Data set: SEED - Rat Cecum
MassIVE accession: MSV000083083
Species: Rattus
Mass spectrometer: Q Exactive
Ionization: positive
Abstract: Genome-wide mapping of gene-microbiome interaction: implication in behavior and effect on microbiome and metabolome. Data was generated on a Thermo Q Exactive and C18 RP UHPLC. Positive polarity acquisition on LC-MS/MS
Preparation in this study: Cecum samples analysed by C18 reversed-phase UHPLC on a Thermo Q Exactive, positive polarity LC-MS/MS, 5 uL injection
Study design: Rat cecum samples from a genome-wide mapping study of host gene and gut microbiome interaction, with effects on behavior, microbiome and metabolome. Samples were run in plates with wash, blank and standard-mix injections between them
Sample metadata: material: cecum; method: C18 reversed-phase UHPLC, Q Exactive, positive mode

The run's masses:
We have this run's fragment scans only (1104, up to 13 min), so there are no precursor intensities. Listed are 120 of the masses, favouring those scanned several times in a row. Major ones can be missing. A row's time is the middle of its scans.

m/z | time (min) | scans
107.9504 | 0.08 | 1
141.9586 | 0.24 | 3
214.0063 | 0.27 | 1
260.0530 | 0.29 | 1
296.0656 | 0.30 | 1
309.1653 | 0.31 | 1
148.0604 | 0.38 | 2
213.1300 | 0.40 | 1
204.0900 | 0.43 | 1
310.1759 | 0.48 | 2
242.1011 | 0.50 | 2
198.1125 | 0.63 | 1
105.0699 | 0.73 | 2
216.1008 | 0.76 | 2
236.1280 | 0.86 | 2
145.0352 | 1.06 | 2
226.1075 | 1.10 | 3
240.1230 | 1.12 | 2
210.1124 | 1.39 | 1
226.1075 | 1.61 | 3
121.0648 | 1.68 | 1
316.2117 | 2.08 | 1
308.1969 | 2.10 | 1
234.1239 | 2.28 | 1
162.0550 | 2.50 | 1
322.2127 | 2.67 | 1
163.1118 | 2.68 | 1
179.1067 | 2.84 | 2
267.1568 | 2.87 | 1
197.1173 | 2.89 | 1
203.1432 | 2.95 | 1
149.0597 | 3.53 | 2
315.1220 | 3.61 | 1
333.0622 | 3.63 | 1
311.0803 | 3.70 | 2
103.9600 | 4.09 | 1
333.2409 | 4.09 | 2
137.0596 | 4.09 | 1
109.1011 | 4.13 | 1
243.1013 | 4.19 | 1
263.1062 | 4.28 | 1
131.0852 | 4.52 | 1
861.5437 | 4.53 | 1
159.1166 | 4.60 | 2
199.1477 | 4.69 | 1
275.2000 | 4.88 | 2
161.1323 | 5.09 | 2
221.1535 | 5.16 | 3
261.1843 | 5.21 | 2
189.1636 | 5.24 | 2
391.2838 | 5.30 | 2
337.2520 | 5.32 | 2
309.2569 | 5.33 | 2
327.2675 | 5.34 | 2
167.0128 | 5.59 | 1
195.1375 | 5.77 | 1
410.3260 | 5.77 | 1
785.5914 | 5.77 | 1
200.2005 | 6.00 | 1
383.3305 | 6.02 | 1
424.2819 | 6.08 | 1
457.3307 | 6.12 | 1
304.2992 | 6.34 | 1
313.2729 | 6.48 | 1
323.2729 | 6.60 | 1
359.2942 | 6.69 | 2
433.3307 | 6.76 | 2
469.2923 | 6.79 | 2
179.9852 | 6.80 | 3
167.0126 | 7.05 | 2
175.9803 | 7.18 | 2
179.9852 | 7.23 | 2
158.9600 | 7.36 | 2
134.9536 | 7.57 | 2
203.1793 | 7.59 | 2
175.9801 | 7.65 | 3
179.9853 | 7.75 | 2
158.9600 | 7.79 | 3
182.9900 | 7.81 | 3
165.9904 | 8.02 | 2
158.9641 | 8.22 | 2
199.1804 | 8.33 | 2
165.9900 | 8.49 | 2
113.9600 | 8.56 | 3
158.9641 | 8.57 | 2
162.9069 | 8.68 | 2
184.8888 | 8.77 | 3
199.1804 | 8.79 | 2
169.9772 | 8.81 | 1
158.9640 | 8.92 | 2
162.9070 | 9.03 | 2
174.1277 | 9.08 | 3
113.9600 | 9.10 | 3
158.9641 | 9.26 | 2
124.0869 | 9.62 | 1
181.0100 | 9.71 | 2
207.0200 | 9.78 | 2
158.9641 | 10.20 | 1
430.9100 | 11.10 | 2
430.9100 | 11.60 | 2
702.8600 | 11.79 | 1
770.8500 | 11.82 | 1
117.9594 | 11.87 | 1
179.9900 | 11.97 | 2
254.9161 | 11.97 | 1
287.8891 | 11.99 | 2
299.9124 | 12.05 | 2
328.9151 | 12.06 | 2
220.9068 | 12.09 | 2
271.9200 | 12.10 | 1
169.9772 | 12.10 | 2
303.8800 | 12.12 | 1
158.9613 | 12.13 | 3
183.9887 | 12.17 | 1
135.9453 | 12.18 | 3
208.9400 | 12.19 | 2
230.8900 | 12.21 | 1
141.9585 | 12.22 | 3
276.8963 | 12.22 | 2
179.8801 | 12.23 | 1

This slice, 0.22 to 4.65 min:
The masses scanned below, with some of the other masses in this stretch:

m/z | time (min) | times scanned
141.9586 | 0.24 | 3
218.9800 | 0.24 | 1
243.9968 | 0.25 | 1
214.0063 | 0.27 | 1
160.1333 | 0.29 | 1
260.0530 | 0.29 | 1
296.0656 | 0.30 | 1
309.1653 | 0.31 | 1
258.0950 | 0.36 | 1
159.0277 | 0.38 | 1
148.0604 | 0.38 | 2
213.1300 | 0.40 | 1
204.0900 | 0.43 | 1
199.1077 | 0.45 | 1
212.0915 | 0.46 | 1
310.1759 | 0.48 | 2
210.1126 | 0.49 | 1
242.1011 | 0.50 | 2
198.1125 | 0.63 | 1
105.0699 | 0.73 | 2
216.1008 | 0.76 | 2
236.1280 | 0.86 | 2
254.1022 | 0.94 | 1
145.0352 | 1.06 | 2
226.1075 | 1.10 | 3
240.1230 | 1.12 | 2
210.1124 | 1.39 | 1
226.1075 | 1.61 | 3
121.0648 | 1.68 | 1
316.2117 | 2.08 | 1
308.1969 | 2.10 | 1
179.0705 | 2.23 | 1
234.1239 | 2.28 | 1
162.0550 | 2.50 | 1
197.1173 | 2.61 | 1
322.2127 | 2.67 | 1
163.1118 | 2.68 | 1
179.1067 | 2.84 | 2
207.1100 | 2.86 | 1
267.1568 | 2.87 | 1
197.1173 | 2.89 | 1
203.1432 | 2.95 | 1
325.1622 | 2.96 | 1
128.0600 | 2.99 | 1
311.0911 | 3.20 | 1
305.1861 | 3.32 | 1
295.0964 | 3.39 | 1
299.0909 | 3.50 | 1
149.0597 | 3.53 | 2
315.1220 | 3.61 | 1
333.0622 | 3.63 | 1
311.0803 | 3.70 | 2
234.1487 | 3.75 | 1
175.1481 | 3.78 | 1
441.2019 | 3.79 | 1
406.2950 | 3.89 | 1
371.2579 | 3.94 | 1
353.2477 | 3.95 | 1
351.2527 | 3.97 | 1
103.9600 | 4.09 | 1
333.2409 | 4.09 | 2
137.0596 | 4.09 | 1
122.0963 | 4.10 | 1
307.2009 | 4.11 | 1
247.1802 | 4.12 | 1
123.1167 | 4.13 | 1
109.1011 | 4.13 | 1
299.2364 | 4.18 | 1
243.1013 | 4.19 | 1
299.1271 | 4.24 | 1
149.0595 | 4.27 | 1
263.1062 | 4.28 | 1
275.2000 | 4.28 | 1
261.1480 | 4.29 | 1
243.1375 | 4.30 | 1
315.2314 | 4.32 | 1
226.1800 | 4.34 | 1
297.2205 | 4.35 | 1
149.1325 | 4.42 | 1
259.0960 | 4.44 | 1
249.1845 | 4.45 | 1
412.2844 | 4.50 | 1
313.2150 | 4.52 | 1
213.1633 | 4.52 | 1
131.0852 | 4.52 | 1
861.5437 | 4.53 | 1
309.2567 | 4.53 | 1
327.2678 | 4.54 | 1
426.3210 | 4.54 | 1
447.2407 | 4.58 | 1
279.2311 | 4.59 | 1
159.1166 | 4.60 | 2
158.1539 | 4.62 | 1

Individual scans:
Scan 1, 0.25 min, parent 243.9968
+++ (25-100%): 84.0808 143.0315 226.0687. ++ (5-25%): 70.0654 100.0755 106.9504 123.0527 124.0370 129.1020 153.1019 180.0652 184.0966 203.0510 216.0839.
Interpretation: Unassigned.

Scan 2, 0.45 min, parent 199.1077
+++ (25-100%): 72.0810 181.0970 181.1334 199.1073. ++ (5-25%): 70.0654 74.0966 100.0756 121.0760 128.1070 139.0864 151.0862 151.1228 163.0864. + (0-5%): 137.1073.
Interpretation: Likely formula C9H14N2O3 ([M+H]+, ion C9H15N2O3+). A better scan would help confirm this.
Fragment ions:
- 70.0654 C4H8N+ loss of C5H7NO3
- 72.0810 C4H10N+ loss of C5H5NO3
- 74.0966 C4H12N+ loss of C5H3NO3
- 100.0756 C5H10NO+ loss of C4H5NO2
- 121.0760 C7H9N2+ loss of C2H6O3
- 128.1070 C7H14NO+ loss of C2HNO2
- 137.1073 C8H13N2+ loss of CH2O3
- 139.0864 C7H11N2O+ loss of C2H4O2
- 151.0862 C8H11N2O+ loss of CH4O2
- 163.0864 C9H11N2O+ loss of 2 H2O
- 181.0970 C9H13N2O2+ loss of H2O
- 199.1073 C9H15N2O3+ (precursor)

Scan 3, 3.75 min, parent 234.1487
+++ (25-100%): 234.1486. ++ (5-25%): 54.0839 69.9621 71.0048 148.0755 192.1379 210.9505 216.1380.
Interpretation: Ion formula C14H20NO2+; adduct and structure open.
Fragment ions:
- 148.0755 C9H10NO+ loss of C5H10O
- 192.1379 C12H18NO+ loss of C2H2O
- 216.1380 C14H18NO+ loss of H2O
- 234.1486 C14H20NO2+ (precursor)

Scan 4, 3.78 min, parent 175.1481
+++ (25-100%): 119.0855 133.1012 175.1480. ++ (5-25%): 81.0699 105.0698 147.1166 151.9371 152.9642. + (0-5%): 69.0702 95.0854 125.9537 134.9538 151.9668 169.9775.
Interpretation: Ion formula C13H19+; adduct and structure open.
Fragment ions:
- 69.0702 C5H9+ loss of C8H10
- 81.0699 C6H9+ loss of C7H10
- 95.0854 C7H11+ loss of C6H8
- 105.0698 C8H9+ loss of C5H10
- 119.0855 C9H11+ loss of C4H8
- 133.1012 C10H13+ loss of C3H6
- 147.1166 C11H15+ loss of C2H4
- 175.1480 C13H19+ (precursor)

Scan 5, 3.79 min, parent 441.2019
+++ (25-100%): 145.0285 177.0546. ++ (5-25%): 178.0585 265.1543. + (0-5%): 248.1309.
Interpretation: C24H28N2O6, [M+H]+: Diferuloyl putrescine or an isomer (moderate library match). COc1cc(C=CC(=O)NCCCCNC(=O)C=Cc2ccc(O)c(OC)c2)ccc1O. Class: Phenols.
Fragment ions:
- 145.0285 C9H5O2+
- 177.0546 C10H9O3+
- 265.1543 C14H21N2O3+ loss of C10H8O3

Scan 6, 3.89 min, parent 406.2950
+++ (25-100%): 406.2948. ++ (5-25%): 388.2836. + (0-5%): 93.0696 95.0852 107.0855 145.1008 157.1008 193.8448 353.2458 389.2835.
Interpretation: Ion formula C24H40NO4+; adduct and structure open. Likely class: Steroids and steroid derivatives.
Candidates for C24H39NO4 [M+H]+, with the chance of each:
- CC(CCC(=O)O)C1CCC2C3NC(=O)CC4CC(O)CCC4(C)C3CCC12C 0.14
- CC(CCC(=O)O)C1CCC2C3C(=NO)CC4CC(O)CCC4(C)C3CCC12C 0.04
- CC(CCC(=O)O)C1CCC2C3CCC4CC(O)CCC4(C)C3CC(=O)NC12C 0.04
- something else 0.78
Fragment ions:
- 93.0696 C7H9+
- 95.0852 C7H11+
- 107.0855 C8H11+
- 145.1008 C11H13+
- 157.1008 C12H13+
- 388.2836 C24H38NO3+ loss of H2O
- 406.2948 C24H40NO4+ (precursor)

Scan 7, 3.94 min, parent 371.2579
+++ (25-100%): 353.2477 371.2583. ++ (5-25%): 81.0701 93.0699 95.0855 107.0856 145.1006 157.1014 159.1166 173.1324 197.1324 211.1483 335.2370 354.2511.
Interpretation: Ion formula C24H35O3+; adduct and structure open. Likely class: Steroids and steroid derivatives.
Fragment ions:
- 81.0701 C6H9+
- 93.0699 C7H9+
- 95.0855 C7H11+
- 107.0856 C8H11+
- 145.1006 C11H13+
- 157.1014 C12H13+
- 159.1166 C12H15+
- 173.1324 C13H17+ loss of C11H18O3
- 197.1324 C15H17+ loss of C9H18O3
- 211.1483 C16H19+ loss of C8H16O3
- 335.2370 C24H31O+ loss of 2 H2O
- 353.2477 C24H33O2+ loss of H2O
- 371.2583 C24H35O3+ (precursor)

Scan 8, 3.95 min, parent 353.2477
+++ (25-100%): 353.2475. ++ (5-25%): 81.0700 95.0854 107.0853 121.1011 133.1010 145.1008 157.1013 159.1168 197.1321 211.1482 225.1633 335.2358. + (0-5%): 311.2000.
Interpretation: Ion formula C24H33O2+; adduct and structure open. Likely class: Steroids and steroid derivatives. May be an in-source fragment.
Fragment ions:
- 81.0700 C6H9+
- 95.0854 C7H11+
- 107.0853 C8H11+
- 121.1011 C9H13+
- 133.1010 C10H13+
- 145.1008 C11H13+
- 157.1013 C12H13+ loss of C12H20O2
- 159.1168 C12H15+ loss of C12H18O2
- 197.1321 C15H17+ loss of C9H16O2
- 211.1482 C16H19+ loss of C8H14O2
- 225.1633 C17H21+ loss of C7H12O2
- 311.2000 C21H27O2+ loss of C3H6
- 335.2358 C24H31O+ loss of H2O
- 353.2475 C24H33O2+ (precursor)

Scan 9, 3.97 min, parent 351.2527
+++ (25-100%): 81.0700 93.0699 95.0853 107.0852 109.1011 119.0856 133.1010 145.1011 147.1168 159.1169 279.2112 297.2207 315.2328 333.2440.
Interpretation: Likely formula C21H34O4 ([M+H]+, ion C21H35O4+). Likely class: Steroids and steroid derivatives.
Candidates for C21H34O4 [M+H]+, with the chance of each:
- 3alpha,20alpha,21-Trihydroxy-5beta-pregnane-11-one, CC12CC(=O)C3C(CCC4CC(O)CCC43C)C1CCC2C(O)CO 0.30
- Pregnanetriolone, CC(O)C1(O)CCC2C3CCC4CC(O)CCC4(C)C3C(=O)CC21C 0.07
- something else 0.63
Fragment ions:
- 81.0700 C6H9+
- 93.0699 C7H9+
- 95.0853 C7H11+
- 107.0852 C8H11+
- 109.1011 C8H13+
- 119.0856 C9H11+
- 133.1010 C10H13+
- 145.1011 C11H13+
- 147.1168 C11H15+
- 159.1169 C12H15+ loss of C9H20O4
- 279.2112 C21H27+
- 297.2207 C21H29O+ loss of 3 H2O
- 315.2328 C21H31O2+ loss of 2 H2O

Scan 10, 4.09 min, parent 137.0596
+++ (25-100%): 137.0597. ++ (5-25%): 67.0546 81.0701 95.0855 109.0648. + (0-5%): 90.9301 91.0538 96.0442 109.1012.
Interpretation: Ion formula C8H9O2+; adduct and structure open.
Fragment ions:
- 67.0546 C5H7+ loss of C3H2O2
- 81.0701 C6H9+ loss of C2O2
- 91.0538 C7H7+ loss of CH2O2
- 109.0648 C7H9O+ loss of CO
- 137.0597 C8H9O2+ (precursor)

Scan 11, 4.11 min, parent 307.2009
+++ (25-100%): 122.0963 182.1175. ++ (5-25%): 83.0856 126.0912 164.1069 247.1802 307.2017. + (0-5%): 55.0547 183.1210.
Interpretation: Tentative composition C17H27N2O3+.
Fragment ions:
- 83.0856 C6H11+
- 122.0963 C8H12N+ loss of C9H15NO3
- 126.0912 C7H12NO+ loss of C10H15NO2
- 164.1069 C10H14NO+ loss of C7H13NO2
- 182.1175 C10H16NO2+ loss of C7H11NO
- 247.1802 C15H23N2O+ loss of C2H4O2
- 307.2017 C17H27N2O3+ (precursor)

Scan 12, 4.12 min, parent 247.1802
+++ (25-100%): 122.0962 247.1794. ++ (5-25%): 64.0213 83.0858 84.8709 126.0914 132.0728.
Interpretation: Ion formula C15H23N2O+; adduct and structure open.
Fragment ions:
- 83.0858 C6H11+ loss of C9H12N2O
- 122.0962 C8H12N+ loss of C7H11NO
- 126.0914 C7H12NO+ loss of C8H11N
- 247.1794 C15H23N2O+ (precursor)

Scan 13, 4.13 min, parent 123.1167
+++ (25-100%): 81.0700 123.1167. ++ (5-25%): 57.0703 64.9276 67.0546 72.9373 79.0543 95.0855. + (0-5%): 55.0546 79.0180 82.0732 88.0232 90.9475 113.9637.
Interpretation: Ion formula C9H15+; adduct and structure open.
Fragment ions:
- 57.0703 C4H9+ loss of C5H6
- 67.0546 C5H7+ loss of C4H8
- 79.0543 C6H7+ loss of C3H8
- 81.0700 C6H9+ loss of C3H6
- 95.0855 C7H11+ loss of C2H4
- 123.1167 C9H15+ (precursor)

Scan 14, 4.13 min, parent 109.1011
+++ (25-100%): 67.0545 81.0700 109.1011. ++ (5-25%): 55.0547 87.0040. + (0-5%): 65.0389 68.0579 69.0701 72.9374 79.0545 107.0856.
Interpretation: Ion formula C8H13+; adduct and structure open.
Fragment ions:
- 55.0547 C4H7+ loss of C4H6
- 67.0545 C5H7+ loss of C3H6
- 69.0701 C5H9+ loss of C3H4
- 79.0545 C6H7+ loss of C2H6
- 81.0700 C6H9+ loss of C2H4
- 109.1011 C8H13+ (precursor)

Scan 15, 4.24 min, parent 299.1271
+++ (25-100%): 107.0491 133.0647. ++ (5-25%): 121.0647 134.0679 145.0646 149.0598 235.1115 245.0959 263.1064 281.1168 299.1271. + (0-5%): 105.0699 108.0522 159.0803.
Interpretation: C18H18O4, seen as [M+H]+. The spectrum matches Enterolactone, O=C1OCC(Cc2cccc(O)c2)C1Cc1cccc(O)c1 (MSI level 2).
Fragment ions:
- 105.0699 C8H9+ loss of C10H10O4
- 107.0491 C7H7O+ (*Cc1cccc(O)c1)
- 121.0647 C8H9O+ loss of C10H10O3
- 133.0647 C9H9O+ loss of C9H10O3
- 145.0646 C10H9O+ loss of C8H10O3
- 149.0598 C9H9O2+ loss of C9H10O2
- 159.0803 C11H11O+ loss of C7H8O3
- 235.1115 C17H15O+ loss of CH2O2 + H2O
- 245.0959 C18H13O+ loss of 3 H2O
- 263.1064 C18H15O2+ loss of 2 H2O
- 281.1168 C18H17O3+ loss of H2O
- 299.1271 C18H19O4+ (precursor)

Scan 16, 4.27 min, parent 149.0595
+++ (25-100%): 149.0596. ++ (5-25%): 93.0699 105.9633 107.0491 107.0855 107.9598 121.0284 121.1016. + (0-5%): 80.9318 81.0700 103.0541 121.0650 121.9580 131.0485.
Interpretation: Tentative composition C9H9O2+.

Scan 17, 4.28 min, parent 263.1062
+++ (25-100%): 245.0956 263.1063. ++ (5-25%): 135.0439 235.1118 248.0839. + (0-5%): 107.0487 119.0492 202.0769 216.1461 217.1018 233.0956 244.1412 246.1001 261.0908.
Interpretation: Elutes with scan 15, and the two masses fit one molecule, C18H18O4, as [M+H]+ there and [M+H-2H2O]+ here. That would make the ion C18H15O2+.
Fragment ions:
- 107.0487 C7H7O+ loss of C11H8O
- 119.0492 C8H7O+ loss of C10H8O
- 135.0439 C8H7O2+ loss of C10H8
- 217.1018 C17H13+ loss of CH2O2
- 233.0956 C17H13O+ loss of CH2O
- 235.1118 C17H15O+ loss of CO
- 245.0956 C18H13O+ loss of H2O
- 248.0839 C17H12O2+•
- 263.1063 C18H15O2+ (precursor)

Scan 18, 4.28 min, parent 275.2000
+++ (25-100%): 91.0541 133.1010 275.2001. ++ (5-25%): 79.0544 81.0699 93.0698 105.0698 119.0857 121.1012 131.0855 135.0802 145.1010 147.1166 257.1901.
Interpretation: Ion formula C18H27O2+; adduct and structure open. Likely class: Fatty Acyls.
Fragment ions:
- 79.0544 C6H7+ loss of C12H20O2
- 81.0699 C6H9+ loss of C12H18O2
- 91.0541 C7H7+ loss of C11H20O2
- 93.0698 C7H9+ loss of C11H18O2
- 105.0698 C8H9+ loss of C10H18O2
- 119.0857 C9H11+ loss of C9H16O2
- 121.1012 C9H13+ loss of C9H14O2
- 131.0855 C10H11+ loss of C8H16O2
- 133.1010 C10H13+ loss of C8H14O2
- 135.0802 C9H11O+ loss of C9H16O
- 145.1010 C11H13+ loss of C7H14O2
- 147.1166 C11H15+ loss of C7H12O2
- 257.1901 C18H25O+ loss of H2O
- 275.2001 C18H27O2+ (precursor)

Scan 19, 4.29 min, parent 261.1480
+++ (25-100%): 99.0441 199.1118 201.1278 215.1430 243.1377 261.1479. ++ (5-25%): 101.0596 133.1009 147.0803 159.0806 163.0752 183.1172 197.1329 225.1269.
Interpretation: Likely formula C16H20O3 ([M+H]+, ion C16H21O3+).
Candidates, with the chance of each:
- CC(O)C=CC1C=CC(=O)C1=CCCCCCC(=O)O as [M+H-H2O]+ 0.07
- CC=CCC1C=CC(=O)C1=CCC1CCCC(=O)O1 as [M+H]+ 0.05
- something else 0.88
Fragment ions:
- 99.0441 C5H7O2+ loss of C11H14O
- 101.0596 C5H9O2+ loss of C11H12O
- 133.1009 C10H13+ loss of C6H8O3
- 147.0803 C10H11O+ loss of C6H10O2
- 159.0806 C11H11O+ loss of C5H10O2
- 163.0752 C10H11O2+ loss of C6H10O
- 183.1172 C14H15+ loss of C2H6O3
- 197.1329 C15H17+ loss of CH2O2 + H2O
- 199.1118 C14H15O+ loss of C2H6O2
- 201.1278 C14H17O+ loss of C2H4O2
- 215.1430 C15H19O+ loss of CH2O2
- 225.1269 C16H17O+ loss of 2 H2O
- 243.1377 C16H19O2+ loss of H2O
- 261.1479 C16H21O3+ (precursor)

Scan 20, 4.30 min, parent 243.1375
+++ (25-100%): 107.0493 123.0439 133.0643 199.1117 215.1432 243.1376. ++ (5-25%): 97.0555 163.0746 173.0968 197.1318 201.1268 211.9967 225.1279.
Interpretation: Comes out with scan 19, and together they fit one molecule, C16H20O3, as [M+H]+ there and [M+H-H2O]+ here. That would make the ion C16H19O2+.
Fragment ions:
- 107.0493 C7H7O+ loss of C9H12O
- 123.0439 C7H7O2+ loss of C9H12
- 133.0643 C9H9O+ loss of C7H10O
- 163.0746 C10H11O2+ loss of C6H8
- 173.0968 C12H13O+ loss of C4H6O
- 197.1318 C15H17+ loss of CH2O2
- 199.1117 C14H15O+ loss of C2H4O
- 201.1268 C14H17O+ loss of C2H2O
- 215.1432 C15H19O+ loss of CO
- 225.1279 C16H17O+ loss of H2O
- 243.1376 C16H19O2+ (precursor)

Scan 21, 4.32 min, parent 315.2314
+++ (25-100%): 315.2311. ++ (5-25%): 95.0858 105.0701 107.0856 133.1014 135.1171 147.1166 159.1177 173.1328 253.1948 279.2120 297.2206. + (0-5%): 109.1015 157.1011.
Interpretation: Ion formula C21H31O2+; adduct and structure open. Likely class: Steroids and steroid derivatives.
Fragment ions:
- 95.0858 C7H11+
- 105.0701 C8H9+
- 107.0856 C8H11+
- 109.1015 C8H13+
- 133.1014 C10H13+ loss of C11H18O2
- 135.1171 C10H15+ loss of C11H16O2
- 147.1166 C11H15+ loss of C10H16O2
- 157.1011 C12H13+ loss of C9H18O2
- 159.1177 C12H15+ loss of C9H16O2
- 173.1328 C13H17+ loss of C8H14O2
- 253.1948 C19H25+ loss of C2H6O2
- 297.2206 C21H29O+ loss of H2O
- 315.2311 C21H31O2+ (precursor)

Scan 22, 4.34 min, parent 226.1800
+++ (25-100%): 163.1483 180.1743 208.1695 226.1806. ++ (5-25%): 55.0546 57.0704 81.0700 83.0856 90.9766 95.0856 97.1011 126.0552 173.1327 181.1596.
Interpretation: Ion formula C13H24NO2+; adduct and structure open.
Fragment ions:
- 55.0546 C4H7+ loss of C9H17NO2
- 57.0704 C4H9+ loss of C9H15NO2
- 81.0700 C6H9+ loss of C7H15NO2
- 83.0856 C6H11+ loss of C7H13NO2
- 95.0856 C7H11+ loss of C6H13NO2
- 97.1011 C7H13+ loss of C6H11NO2
- 126.0552 C6H8NO2+ loss of C7H16
- 163.1483 C12H19+ loss of CH5NO2
- 173.1327 C13H17+ loss of 2 H2O + NH3
- 180.1743 C12H22N+ loss of CH2O2
- 208.1695 C13H22NO+ loss of H2O
- 226.1806 C13H24NO2+ (precursor)

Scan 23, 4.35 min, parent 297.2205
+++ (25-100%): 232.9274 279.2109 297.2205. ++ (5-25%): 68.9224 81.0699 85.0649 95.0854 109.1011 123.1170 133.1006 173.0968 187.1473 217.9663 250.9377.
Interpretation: Ion formula C21H29O+; adduct and structure open.
Candidates, with the chance of each:
- Alfaxalone, CC(=O)C1CCC2C3CCC4CC(O)CCC4(C)C3C(=O)CC12C as [M+H-2H2O]+ 0.14
- 16-Dehydropregnenolone, CC(=O)C1=CCC2C3CC=C4CC(O)CCC4(C)C3CCC12C as [M+H-H2O]+ 0.10
- CC12CCC=CC1=CCC1C2CCC2(C)C(=CC=O)CCC12 as [M+H]+ 0.10
- CC1CC2C3CCC4=CC(=O)C=CC4(C)C3=CCC2(C)C1C as [M+H]+ 0.04
- CCC=C1CC2=C3CCC4(C)CCCC4C3CCC2=CC1=O as [M+H]+ 0.04
- something else 0.58
Fragment ions:
- 81.0699 C6H9+
- 85.0649 C5H9O+
- 95.0854 C7H11+
- 109.1011 C8H13+ loss of C13H16O
- 123.1170 C9H15+ loss of C12H14O
- 133.1006 C10H13+ loss of C11H16O
- 173.0968 C12H13O+ loss of C9H16
- 187.1473 C14H19+ loss of C7H10O
- 279.2109 C21H27+ loss of H2O
- 297.2205 C21H29O+ (precursor)

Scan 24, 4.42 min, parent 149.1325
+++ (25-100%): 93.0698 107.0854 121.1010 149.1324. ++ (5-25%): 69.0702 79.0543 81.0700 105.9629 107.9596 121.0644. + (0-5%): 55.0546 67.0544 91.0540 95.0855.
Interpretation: Ion formula C11H17+; adduct and structure open.
Fragment ions:
- 55.0546 C4H7+ loss of C7H10
- 67.0544 C5H7+ loss of C6H10
- 69.0702 C5H9+ loss of C6H8
- 79.0543 C6H7+ loss of C5H10
- 81.0700 C6H9+ loss of C5H8
- 91.0540 C7H7+ loss of C4H10
- 93.0698 C7H9+ loss of C4H8
- 95.0855 C7H11+ loss of C4H6
- 107.0854 C8H11+ loss of C3H6
- 121.1010 C9H13+ loss of C2H4
- 149.1324 C11H17+ (precursor)

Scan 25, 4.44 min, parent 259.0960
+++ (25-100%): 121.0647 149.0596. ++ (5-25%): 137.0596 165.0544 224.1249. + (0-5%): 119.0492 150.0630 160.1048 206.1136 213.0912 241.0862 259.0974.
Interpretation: Best structure, with high confidence: O-Desmethylangolensin, CC(C(=O)c1ccc(O)cc1O)c1ccc(O)cc1 (C15H14O4, [M+H]+). Likely class: Stilbenes.
Candidates for C15H14O4 [M+H]+, with the chance of each:
- O-Desmethylangolensin, CC(C(=O)c1ccc(O)cc1O)c1ccc(O)cc1 0.96
- something else 0.04
Fragment ions:
- 119.0492 C8H7O+ loss of C7H8O3
- 121.0647 C8H9O+ (*C(C)c1ccc(O)cc1)
- 137.0596 C8H9O2+ loss of C7H6O2
- 149.0596 C9H9O2+ (*C(=O)C(C)c1ccc(O)cc1)
- 165.0544 C9H9O3+ (*C(C)C(=O)c1ccc(O)cc1O)
- 259.0974 C15H15O4+ (precursor)

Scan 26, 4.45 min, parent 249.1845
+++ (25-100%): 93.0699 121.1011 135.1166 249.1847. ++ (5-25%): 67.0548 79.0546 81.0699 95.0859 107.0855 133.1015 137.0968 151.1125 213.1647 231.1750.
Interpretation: Ion formula C16H25O2+; adduct and structure open.
Fragment ions:
- 67.0548 C5H7+ loss of C11H18O2
- 79.0546 C6H7+ loss of C10H18O2
- 81.0699 C6H9+ loss of C10H16O2
- 93.0699 C7H9+ loss of C9H16O2
- 95.0859 C7H11+ loss of C9H14O2
- 107.0855 C8H11+ loss of C8H14O2
- 121.1011 C9H13+ loss of C7H12O2
- 133.1015 C10H13+ loss of C6H12O2
- 135.1166 C10H15+ loss of C6H10O2
- 137.0968 C9H13O+ loss of C7H12O
- 151.1125 C10H15O+ loss of C6H10O
- 231.1750 C16H23O+ loss of H2O
- 249.1847 C16H25O2+ (precursor)

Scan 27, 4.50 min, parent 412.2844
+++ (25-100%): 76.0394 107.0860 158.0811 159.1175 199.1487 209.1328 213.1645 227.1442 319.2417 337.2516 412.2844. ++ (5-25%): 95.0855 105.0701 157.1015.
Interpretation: Level 3: related to the [M+H-2H2O]+ ion of Glycoursodeoxycholic acid, CC(CCC(=O)NCC(=O)O)C1CCC2C3C(O)CC4CC(O)CCC4(C)C3CCC12C, with -H2 (-2.0157 Da). 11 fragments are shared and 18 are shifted. Ion formula C26H38NO3+. The link is tentative.
Fragment ions:
- 76.0394 C2H6NO2+
- 95.0855 C7H11+
- 105.0701 C8H9+
- 107.0860 C8H11+
- 157.1015 C12H13+
- 158.0811 C7H12NO3+
- 159.1175 C12H15+
- 199.1487 C15H19+
- 209.1328 C16H17+
- 213.1645 C16H21+ loss of C10H17NO3
- 319.2417 C24H31+ loss of C2H7NO3
- 337.2516 C24H33O+ loss of C2H5NO2
- 412.2844 C26H38NO3+ (precursor)

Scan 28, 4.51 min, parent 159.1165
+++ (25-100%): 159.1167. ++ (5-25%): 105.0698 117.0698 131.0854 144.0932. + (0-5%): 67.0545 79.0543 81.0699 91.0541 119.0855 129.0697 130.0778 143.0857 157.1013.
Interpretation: Ion formula C12H15+; adduct and structure open.
Fragment ions:
- 67.0545 C5H7+ loss of C7H8
- 79.0543 C6H7+ loss of C6H8
- 81.0699 C6H9+ loss of C6H6
- 91.0541 C7H7+ loss of C5H8
- 105.0698 C8H9+ loss of C4H6
- 117.0698 C9H9+ loss of C3H6
- 119.0855 C9H11+ loss of C3H4
- 129.0697 C10H9+ loss of C2H6
- 130.0778 C10H10+•
- 131.0854 C10H11+ loss of C2H4
- 143.0857 C11H11+ loss of CH4
- 144.0932 C11H12+•
- 159.1167 C12H15+ (precursor)

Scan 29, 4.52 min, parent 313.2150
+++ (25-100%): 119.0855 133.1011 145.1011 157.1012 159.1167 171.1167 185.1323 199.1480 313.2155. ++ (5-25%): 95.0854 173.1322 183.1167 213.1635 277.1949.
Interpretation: Tentative composition C21H29O2+.
Fragment ions:
- 95.0854 C7H11+
- 119.0855 C9H11+ loss of C12H18O2
- 133.1011 C10H13+ loss of C11H16O2
- 145.1011 C11H13+ loss of C10H16O2
- 157.1012 C12H13+ loss of C9H16O2
- 159.1167 C12H15+ loss of C9H14O2
- 171.1167 C13H15+ loss of C8H14O2
- 173.1322 C13H17+ loss of C8H12O2
- 183.1167 C14H15+ loss of C7H14O2
- 185.1323 C14H17+ loss of C7H12O2
- 199.1480 C15H19+ loss of C6H10O2
- 213.1635 C16H21+ loss of C5H8O2
- 277.1949 C21H25+ loss of 2 H2O
- 313.2155 C21H29O2+ (precursor)

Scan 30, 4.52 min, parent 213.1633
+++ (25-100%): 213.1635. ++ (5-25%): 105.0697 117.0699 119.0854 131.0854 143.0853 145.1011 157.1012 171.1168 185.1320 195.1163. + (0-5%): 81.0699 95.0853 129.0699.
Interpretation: Ion formula C16H21+; adduct and structure open.
Fragment ions:
- 81.0699 C6H9+ loss of C10H12
- 95.0853 C7H11+ loss of C9H10
- 105.0697 C8H9+ loss of C8H12
- 117.0699 C9H9+ loss of C7H12
- 119.0854 C9H11+ loss of C7H10
- 129.0699 C10H9+ loss of C6H12
- 131.0854 C10H11+ loss of C6H10
- 143.0853 C11H11+ loss of C5H10
- 145.1011 C11H13+ loss of C5H8
- 157.1012 C12H13+ loss of C4H8
- 171.1168 C13H15+ loss of C3H6
- 185.1320 C14H17+ loss of C2H4
- 213.1635 C16H21+ (precursor)

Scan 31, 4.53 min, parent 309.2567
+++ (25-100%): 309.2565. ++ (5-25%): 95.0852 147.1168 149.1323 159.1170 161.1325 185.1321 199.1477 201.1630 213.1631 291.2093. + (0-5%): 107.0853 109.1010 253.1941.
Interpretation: Ion formula C23H33+; adduct and structure open. Another ion of the same compound would help confirm this.
Fragment ions:
- 95.0852 C7H11+
- 107.0853 C8H11+
- 109.1010 C8H13+
- 147.1168 C11H15+ loss of C12H18
- 149.1323 C11H17+ loss of C12H16
- 159.1170 C12H15+ loss of C11H18
- 161.1325 C12H17+ loss of C11H16
- 185.1321 C14H17+ loss of C9H16
- 199.1477 C15H19+ loss of C8H14
- 201.1630 C15H21+ loss of C8H12
- 213.1631 C16H21+ loss of C7H12
- 253.1941 C19H25+ loss of C4H8
- 309.2565 C23H33+ (precursor)

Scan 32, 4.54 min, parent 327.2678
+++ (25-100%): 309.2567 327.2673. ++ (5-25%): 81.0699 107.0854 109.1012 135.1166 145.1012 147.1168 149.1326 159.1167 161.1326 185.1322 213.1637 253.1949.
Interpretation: Ion formula C23H35O+; adduct and structure open. Likely class: Steroids and steroid derivatives.
Candidates, with the chance of each:
- C#CC(C)C1CCC2C3CC=C4CC(O)CCC4(C)C3CCC12C as [M+H]+ 0.11
- C=C1C=CCC23CCC4C(CCC5CC(O)CCC54C)C2CCC13 as [M+H]+ 0.04
- CC12CCC(O)CC1=CCC1C2CCC2(C)C(CCCC=O)CCC12 as [M+H-H2O]+ 0.03
- something else 0.82
Fragment ions:
- 81.0699 C6H9+
- 107.0854 C8H11+
- 109.1012 C8H13+
- 135.1166 C10H15+ loss of C13H20O
- 145.1012 C11H13+ loss of C12H22O
- 147.1168 C11H15+ loss of C12H20O
- 149.1326 C11H17+ loss of C12H18O
- 159.1167 C12H15+ loss of C11H20O
- 161.1326 C12H17+ loss of C11H18O
- 185.1322 C14H17+ loss of C9H18O
- 213.1637 C16H21+ loss of C7H14O
- 253.1949 C19H25+ loss of C4H10O
- 309.2567 C23H33+ loss of H2O
- 327.2673 C23H35O+ (precursor)

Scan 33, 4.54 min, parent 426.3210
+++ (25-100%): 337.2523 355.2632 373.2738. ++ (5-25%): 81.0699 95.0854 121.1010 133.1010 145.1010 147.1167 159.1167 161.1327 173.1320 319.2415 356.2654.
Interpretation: C24H40O5, [M+NH4]+: cholic acid or an isomer (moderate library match). CC(CCC(=O)O)C1CCC2C3C(O)CC4CC(O)CCC4(C)C3CC(O)C12C.
Fragment ions:
- 81.0699 C6H9+
- 95.0854 C7H11+
- 121.1010 C9H13+
- 133.1010 C10H13+
- 145.1010 C11H13+
- 147.1167 C11H15+
- 159.1167 C12H15+
- 161.1327 C12H17+
- 173.1320 C13H17+
- 337.2523 C24H33O+
- 355.2632 C24H35O2+
- 373.2738 C24H37O3+ loss of 2 H2O + NH3

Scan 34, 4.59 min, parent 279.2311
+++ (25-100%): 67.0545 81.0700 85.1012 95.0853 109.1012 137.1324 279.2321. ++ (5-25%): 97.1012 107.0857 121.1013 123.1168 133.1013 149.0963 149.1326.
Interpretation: Ion formula C18H31O2+; adduct and structure open. Likely class: Fatty Acyls.
Fragment ions:
- 67.0545 C5H7+
- 81.0700 C6H9+ loss of C12H22O2
- 85.1012 C6H13+ loss of C12H18O2
- 95.0853 C7H11+ loss of C11H20O2
- 97.1012 C7H13+ loss of C11H18O2
- 107.0857 C8H11+ loss of C10H20O2
- 109.1012 C8H13+ loss of C10H18O2
- 121.1013 C9H13+ loss of C9H18O2
- 123.1168 C9H15+ loss of C9H16O2
- 133.1013 C10H13+ loss of C8H18O2
- 137.1324 C10H17+ loss of C8H14O2
- 149.0963 C10H13O+ loss of C8H18O
- 149.1326 C11H17+ loss of C7H14O2
- 279.2321 C18H31O2+ (precursor)

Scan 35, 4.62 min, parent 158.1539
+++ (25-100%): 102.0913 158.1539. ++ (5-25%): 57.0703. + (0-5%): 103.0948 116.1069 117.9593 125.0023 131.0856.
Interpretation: Likely formula C9H19NO ([M+H]+, ion C9H20NO+).
Fragment ions:
- 57.0703 C4H9+ loss of C5H11NO
- 102.0913 C5H12NO+ loss of C4H8
- 158.1539 C9H20NO+ (precursor)

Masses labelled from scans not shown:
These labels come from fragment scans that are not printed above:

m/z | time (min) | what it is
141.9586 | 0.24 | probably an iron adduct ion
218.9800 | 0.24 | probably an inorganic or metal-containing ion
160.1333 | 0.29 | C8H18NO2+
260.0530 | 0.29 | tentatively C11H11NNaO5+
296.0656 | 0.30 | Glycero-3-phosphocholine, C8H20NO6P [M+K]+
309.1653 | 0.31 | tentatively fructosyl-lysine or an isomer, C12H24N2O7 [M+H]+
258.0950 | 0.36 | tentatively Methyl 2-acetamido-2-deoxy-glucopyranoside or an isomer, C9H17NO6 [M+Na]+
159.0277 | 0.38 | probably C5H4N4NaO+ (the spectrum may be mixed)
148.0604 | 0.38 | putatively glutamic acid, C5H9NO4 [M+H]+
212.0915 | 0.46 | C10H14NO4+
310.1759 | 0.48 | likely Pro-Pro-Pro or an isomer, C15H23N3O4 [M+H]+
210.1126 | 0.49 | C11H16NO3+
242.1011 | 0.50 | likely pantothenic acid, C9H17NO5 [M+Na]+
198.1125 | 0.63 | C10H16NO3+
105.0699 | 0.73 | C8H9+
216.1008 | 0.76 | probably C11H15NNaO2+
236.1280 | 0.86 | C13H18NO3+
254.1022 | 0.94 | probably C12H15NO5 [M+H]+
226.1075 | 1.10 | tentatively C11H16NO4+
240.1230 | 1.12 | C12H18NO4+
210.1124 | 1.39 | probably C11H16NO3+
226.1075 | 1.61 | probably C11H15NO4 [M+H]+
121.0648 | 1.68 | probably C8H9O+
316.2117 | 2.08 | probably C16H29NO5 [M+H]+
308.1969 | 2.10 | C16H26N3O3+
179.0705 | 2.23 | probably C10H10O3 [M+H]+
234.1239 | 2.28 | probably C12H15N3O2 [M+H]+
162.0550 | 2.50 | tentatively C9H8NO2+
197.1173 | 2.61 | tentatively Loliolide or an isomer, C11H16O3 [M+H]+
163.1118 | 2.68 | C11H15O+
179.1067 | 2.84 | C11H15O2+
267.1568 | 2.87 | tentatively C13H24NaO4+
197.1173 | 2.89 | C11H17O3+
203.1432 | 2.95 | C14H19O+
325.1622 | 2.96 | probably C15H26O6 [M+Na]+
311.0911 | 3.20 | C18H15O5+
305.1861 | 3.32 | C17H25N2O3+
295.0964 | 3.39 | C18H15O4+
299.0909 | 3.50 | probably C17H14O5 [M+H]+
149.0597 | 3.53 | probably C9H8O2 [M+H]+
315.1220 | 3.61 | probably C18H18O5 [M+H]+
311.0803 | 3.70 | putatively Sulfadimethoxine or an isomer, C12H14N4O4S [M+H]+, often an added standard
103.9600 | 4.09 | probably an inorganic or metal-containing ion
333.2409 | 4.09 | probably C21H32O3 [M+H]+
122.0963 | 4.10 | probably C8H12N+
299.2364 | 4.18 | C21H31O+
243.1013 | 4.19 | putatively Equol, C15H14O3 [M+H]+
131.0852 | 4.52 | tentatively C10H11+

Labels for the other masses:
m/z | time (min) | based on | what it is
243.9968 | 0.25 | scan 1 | unknown
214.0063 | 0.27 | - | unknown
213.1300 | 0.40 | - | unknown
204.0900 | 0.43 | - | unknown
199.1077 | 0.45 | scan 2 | probably C9H14N2O3 [M+H]+
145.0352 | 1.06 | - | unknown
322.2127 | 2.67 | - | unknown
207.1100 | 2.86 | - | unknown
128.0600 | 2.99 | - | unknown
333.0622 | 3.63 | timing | probably [M+Na]+ of the molecule that gives 311.0803 (putatively Sulfadimethoxine or an isomer), often an added standard
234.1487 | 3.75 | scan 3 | C14H20NO2+
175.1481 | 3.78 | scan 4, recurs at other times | C13H19+ (perhaps background, or a peak's tail)
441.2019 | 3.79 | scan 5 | tentatively Diferuloyl putrescine or an isomer, C24H28N2O6 [M+H]+
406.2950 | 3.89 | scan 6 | C24H40NO4+
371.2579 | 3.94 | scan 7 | C24H35O3+
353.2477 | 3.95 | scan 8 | C24H33O2+
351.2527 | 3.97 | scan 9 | probably C21H34O4 [M+H]+
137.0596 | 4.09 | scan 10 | C8H9O2+
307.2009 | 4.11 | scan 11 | tentatively C17H27N2O3+
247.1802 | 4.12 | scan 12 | C15H23N2O+
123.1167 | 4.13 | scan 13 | C9H15+
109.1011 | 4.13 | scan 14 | C8H13+
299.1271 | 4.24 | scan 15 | putatively Enterolactone, C18H18O4 [M+H]+
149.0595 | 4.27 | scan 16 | tentatively C9H9O2+
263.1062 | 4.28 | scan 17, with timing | probably [M+H-2H2O]+ of the molecule that gives 299.1271 (putatively Enterolactone)
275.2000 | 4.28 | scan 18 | C18H27O2+
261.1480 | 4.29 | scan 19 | probably C16H20O3 [M+H]+
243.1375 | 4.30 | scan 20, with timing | probably [M+H-H2O]+ of the molecule that gives 261.1480 (C16H20O3)
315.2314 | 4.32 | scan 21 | C21H31O2+
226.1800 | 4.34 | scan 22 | C13H24NO2+
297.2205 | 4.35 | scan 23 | C21H29O+
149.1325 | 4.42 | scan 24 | C11H17+
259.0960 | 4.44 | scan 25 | O-Desmethylangolensin, C15H14O4 [M+H]+
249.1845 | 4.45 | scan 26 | C16H25O2+
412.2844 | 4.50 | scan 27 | C26H38NO3+
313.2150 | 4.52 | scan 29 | tentatively C21H29O2+
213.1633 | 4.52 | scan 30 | C16H21+
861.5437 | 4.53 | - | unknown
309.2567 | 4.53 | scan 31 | probably C23H33+
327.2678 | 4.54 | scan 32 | C23H35O+
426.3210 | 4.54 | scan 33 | tentatively cholic acid or an isomer, C24H40O5 [M+NH4]+
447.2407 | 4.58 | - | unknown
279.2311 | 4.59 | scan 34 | C18H31O2+
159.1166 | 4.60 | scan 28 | C12H15+
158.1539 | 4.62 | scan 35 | probably C9H19NO [M+H]+

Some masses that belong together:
- At 3.70 min, 2 masses probably come from one molecule, putatively Sulfadimethoxine or an isomer (C12H14N4O4S), often an added standard: 311.0803 [M+H]+ and 333.0622 [M+Na]+.
- At 4.24 min, 2 masses probably come from one molecule, putatively Enterolactone (C18H18O4): 299.1271 [M+H]+ and 263.1062 [M+H-2H2O]+.
- At 4.29 min, 2 masses probably come from one molecule, C16H20O3: 261.1480 [M+H]+ and 243.1375 [M+H-H2O]+.